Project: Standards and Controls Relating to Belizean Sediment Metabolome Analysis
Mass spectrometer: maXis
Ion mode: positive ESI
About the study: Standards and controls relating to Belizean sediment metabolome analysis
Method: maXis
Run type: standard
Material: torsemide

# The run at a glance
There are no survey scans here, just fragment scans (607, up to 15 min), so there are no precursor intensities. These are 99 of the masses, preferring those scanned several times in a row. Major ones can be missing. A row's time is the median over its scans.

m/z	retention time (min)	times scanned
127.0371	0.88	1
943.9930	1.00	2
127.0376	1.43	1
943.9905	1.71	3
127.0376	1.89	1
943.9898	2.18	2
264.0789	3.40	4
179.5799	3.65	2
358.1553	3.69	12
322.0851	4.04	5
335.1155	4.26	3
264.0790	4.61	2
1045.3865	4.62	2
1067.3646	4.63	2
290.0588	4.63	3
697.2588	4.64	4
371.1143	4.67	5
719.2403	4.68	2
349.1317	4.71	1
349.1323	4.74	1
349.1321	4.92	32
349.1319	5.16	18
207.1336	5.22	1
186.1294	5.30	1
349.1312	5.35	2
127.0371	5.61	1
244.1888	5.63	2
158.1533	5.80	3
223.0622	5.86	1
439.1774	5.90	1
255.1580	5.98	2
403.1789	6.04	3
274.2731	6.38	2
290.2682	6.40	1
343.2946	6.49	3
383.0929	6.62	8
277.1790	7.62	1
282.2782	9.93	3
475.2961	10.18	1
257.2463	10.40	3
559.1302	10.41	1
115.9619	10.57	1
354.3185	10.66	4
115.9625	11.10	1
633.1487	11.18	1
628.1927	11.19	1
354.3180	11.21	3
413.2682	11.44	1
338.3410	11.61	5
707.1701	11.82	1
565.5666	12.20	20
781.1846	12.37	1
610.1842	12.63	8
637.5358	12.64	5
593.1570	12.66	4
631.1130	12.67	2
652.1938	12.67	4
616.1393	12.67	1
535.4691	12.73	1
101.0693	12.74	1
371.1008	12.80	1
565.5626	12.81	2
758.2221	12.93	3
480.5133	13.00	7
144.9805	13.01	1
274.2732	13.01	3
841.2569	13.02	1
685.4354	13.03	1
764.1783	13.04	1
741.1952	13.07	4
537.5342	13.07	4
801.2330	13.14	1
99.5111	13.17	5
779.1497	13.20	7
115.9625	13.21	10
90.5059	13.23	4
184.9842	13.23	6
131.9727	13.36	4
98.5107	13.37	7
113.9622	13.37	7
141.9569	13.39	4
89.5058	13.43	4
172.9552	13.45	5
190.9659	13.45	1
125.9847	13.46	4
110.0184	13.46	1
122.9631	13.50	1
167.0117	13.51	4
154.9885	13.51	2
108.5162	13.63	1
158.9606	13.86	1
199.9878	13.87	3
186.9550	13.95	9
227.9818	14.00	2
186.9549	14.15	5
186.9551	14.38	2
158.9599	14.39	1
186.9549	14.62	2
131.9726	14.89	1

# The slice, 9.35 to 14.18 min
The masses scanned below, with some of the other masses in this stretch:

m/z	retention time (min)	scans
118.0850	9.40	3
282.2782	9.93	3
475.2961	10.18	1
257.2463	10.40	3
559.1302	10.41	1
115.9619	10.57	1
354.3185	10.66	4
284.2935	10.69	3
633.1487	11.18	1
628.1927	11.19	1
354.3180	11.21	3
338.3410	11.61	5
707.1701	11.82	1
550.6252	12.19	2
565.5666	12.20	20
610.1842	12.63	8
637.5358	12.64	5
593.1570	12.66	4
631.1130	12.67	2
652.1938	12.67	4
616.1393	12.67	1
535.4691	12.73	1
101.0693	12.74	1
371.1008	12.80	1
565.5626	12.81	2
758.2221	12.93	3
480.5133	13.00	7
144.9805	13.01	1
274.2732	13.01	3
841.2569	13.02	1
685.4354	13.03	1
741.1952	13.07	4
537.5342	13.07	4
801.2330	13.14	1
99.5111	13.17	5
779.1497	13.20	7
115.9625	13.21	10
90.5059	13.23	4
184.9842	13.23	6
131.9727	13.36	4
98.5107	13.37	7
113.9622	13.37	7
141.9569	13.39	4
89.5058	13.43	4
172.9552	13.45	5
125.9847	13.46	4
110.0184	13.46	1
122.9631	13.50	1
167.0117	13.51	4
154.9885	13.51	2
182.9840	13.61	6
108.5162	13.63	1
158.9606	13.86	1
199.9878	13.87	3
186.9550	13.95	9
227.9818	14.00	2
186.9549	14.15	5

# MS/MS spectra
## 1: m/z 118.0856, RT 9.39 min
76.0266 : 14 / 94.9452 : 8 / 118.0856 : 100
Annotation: Tentative composition C5H12NO2+. A better scan would help confirm this.

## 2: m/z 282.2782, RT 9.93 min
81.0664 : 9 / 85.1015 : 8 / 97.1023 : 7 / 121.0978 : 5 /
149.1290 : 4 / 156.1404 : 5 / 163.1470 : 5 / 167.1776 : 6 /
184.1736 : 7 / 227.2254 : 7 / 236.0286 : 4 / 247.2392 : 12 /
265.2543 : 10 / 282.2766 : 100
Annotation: Composition C18H36NO+; not identified further.

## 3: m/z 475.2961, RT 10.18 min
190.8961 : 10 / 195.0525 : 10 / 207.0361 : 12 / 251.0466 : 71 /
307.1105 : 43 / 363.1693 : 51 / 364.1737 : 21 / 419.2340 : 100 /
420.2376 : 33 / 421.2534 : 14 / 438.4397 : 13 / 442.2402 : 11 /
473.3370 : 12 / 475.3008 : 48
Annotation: Tentative composition C28H44O4P+. A better scan would help confirm this.

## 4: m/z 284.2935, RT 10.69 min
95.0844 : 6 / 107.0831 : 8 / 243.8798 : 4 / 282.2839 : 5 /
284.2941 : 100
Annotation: Tentative composition C18H38NO+.

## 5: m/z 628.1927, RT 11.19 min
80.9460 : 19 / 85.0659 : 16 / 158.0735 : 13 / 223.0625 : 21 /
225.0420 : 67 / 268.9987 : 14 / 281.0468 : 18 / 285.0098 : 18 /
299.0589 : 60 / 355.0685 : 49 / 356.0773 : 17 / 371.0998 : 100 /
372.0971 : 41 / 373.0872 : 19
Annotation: Likely siloxane background ion. A better scan would help confirm this.

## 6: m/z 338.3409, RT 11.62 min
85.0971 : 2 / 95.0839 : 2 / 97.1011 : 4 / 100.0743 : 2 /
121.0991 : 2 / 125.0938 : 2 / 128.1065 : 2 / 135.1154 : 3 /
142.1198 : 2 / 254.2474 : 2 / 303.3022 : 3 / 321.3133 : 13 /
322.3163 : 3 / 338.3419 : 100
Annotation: Neutral losses: NH3 to 321.3133, H2O + NH3 to 303.3022. Ranked ion formulas (unconfirmed): C22H44NO+ 0.87. If right, neutral C22H43NO, [M+H]+. Assuming C22H44NO+: fragment formulas: 321.3133 C22H41O+, 303.3022 C22H39+, 135.1154 C10H15+, 128.1065 C7H14NO+, 100.0743 C5H10NO+, 97.1011 C7H13+, 95.0839 C7H11+. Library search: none.

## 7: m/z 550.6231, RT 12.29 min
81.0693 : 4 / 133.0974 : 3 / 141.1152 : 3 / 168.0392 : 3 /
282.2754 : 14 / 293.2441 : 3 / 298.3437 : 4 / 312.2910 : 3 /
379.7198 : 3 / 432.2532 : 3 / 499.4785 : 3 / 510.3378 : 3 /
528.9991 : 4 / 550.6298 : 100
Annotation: Formula: undetermined. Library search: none.

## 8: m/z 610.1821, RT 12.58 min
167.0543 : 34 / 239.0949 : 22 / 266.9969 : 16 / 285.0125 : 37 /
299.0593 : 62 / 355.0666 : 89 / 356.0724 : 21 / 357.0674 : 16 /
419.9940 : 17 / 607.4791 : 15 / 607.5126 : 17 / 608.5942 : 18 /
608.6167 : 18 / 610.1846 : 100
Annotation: Likely siloxane background ion. A better scan would help confirm this.

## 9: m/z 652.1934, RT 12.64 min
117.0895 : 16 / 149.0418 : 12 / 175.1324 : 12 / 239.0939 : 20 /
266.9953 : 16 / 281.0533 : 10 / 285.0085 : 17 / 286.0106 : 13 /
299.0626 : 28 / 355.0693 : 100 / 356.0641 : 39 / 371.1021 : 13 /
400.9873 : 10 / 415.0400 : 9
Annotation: Likely siloxane background ion. A better scan would help confirm this.

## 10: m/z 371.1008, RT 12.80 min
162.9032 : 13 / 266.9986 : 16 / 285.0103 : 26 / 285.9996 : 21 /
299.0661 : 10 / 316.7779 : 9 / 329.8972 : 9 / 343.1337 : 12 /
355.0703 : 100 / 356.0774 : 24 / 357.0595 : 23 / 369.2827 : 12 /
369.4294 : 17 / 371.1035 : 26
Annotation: Likely siloxane background ion. A better scan would help confirm this.

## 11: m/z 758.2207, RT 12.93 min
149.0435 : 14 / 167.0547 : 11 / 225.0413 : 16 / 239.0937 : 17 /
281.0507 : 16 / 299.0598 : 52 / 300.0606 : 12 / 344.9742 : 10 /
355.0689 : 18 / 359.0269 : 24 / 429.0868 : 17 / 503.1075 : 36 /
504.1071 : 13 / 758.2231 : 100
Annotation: Formula: undetermined. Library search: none.

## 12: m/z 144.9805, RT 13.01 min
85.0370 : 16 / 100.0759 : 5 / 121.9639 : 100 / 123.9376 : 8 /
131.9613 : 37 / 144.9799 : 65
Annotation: Tentative composition C2H7ClO3P+. A better scan would help confirm this. Some main peaks are unassigned, so the spectrum may be mixed.

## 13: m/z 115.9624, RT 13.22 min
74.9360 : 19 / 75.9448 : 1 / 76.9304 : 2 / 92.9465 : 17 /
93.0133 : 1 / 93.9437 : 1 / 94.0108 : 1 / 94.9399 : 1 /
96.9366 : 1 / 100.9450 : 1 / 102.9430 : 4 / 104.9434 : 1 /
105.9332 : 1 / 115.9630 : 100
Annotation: Likely inorganic or metal-containing ion.

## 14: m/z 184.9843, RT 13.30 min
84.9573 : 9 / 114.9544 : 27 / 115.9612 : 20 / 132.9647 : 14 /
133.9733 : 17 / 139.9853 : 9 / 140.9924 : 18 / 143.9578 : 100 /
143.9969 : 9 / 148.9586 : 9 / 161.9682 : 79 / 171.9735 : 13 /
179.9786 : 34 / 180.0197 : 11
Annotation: Likely inorganic or metal-containing ion.

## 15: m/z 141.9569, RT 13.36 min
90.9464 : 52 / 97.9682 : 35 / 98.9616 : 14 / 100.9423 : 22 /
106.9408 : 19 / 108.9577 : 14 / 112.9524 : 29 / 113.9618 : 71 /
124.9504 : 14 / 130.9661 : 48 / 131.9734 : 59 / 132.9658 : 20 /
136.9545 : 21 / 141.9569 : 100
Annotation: Likely inorganic or metal-containing ion.

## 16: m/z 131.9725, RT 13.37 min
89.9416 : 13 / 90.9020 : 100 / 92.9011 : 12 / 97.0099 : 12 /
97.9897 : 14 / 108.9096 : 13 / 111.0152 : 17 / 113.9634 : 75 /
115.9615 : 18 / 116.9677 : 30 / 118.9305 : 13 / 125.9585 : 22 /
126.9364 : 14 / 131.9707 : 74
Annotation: Likely inorganic or metal-containing ion.

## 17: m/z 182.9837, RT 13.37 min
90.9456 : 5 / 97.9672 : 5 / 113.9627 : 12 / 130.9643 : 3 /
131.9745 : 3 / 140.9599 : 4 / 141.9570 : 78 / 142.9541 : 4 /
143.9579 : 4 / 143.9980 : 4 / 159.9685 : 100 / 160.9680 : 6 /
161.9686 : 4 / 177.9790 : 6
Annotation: Likely inorganic or metal-containing ion.

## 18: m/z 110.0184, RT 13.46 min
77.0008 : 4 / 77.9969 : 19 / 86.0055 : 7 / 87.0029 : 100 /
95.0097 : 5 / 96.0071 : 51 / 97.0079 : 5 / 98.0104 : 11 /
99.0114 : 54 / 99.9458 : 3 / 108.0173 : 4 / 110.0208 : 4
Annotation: Likely inorganic or metal-containing ion.

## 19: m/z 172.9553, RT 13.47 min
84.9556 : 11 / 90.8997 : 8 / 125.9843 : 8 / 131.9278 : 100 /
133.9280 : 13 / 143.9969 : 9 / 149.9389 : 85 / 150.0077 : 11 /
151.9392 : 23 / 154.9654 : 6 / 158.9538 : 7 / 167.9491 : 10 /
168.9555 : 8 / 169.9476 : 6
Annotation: Likely inorganic or metal-containing ion.

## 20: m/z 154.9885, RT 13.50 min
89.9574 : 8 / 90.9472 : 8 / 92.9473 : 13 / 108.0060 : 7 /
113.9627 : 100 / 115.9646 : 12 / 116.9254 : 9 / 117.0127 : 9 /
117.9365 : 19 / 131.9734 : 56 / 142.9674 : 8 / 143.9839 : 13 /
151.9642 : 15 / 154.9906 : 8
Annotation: Likely inorganic or metal-containing ion.

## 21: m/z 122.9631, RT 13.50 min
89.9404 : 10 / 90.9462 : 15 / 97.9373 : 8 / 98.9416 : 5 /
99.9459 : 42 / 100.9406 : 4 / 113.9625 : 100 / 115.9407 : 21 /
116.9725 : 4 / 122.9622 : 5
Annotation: Likely inorganic or metal-containing ion.

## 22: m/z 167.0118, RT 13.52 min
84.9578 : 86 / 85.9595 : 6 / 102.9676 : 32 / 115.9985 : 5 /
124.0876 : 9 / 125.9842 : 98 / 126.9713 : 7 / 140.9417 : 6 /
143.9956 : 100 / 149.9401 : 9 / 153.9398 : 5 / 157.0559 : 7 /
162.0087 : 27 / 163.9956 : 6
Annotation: Likely inorganic or metal-containing ion.

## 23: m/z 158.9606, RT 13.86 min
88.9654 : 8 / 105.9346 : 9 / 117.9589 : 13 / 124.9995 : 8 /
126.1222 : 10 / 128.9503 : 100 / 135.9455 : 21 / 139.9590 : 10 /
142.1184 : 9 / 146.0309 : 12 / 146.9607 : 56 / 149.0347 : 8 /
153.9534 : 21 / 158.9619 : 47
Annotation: Likely inorganic or metal-containing ion.

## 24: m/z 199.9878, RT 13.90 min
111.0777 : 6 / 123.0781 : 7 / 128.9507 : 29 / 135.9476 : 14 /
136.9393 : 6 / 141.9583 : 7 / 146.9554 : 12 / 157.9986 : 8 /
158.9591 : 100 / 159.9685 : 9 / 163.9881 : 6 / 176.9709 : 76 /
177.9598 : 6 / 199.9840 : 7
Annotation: Likely inorganic or metal-containing ion.

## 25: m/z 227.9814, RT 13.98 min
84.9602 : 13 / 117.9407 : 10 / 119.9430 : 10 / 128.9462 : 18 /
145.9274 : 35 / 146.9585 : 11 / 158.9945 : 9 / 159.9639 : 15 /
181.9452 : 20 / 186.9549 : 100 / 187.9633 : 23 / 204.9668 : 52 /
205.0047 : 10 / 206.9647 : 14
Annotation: Likely inorganic or metal-containing ion.

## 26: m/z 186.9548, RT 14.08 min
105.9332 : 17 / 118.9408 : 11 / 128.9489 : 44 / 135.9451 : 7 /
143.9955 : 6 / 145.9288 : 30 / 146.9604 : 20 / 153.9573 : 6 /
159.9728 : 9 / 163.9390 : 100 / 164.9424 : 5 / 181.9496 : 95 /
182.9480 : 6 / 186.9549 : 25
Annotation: Likely inorganic or metal-containing ion.

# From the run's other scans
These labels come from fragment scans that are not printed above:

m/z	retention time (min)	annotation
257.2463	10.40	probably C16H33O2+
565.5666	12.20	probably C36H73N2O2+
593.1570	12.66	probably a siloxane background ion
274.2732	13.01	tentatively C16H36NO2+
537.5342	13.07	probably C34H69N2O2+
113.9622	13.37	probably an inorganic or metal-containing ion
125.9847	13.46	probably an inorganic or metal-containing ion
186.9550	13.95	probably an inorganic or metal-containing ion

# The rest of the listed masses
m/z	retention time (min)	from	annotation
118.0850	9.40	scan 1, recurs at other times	tentatively C5H12NO2+ (perhaps background, or a peak's tail)
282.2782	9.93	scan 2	probably C18H36NO+
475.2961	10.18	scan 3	tentatively C28H44O4P+
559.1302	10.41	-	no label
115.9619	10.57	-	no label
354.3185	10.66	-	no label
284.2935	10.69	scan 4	tentatively C18H38NO+
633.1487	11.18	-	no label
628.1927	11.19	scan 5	probably a siloxane background ion
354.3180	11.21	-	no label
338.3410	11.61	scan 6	no label
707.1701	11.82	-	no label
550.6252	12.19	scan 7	no label
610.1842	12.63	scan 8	probably a siloxane background ion
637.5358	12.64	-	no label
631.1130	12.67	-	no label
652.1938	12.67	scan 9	probably a siloxane background ion
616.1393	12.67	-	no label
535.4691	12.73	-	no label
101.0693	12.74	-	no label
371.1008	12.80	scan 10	probably a siloxane background ion
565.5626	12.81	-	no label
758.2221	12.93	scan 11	no label
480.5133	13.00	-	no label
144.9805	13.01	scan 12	tentatively C2H7ClO3P+ (the spectrum may be mixed)
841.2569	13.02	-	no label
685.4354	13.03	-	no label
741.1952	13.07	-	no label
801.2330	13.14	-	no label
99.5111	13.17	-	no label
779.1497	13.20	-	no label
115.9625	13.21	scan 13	probably an inorganic or metal-containing ion
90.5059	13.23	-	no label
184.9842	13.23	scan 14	probably an inorganic or metal-containing ion
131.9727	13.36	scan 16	probably an inorganic or metal-containing ion
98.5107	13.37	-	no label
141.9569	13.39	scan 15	probably an inorganic or metal-containing ion
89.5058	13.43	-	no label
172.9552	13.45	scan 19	probably an inorganic or metal-containing ion
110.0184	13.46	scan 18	probably an inorganic or metal-containing ion
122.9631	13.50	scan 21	probably an inorganic or metal-containing ion
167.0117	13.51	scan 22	probably an inorganic or metal-containing ion
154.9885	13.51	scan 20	probably an inorganic or metal-containing ion
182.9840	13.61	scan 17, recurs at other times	probably an inorganic or metal-containing ion (perhaps background, or a peak's tail)
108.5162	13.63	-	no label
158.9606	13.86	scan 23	probably an inorganic or metal-containing ion
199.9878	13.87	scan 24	probably an inorganic or metal-containing ion
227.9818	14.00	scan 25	probably an inorganic or metal-containing ion
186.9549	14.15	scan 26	probably an inorganic or metal-containing ion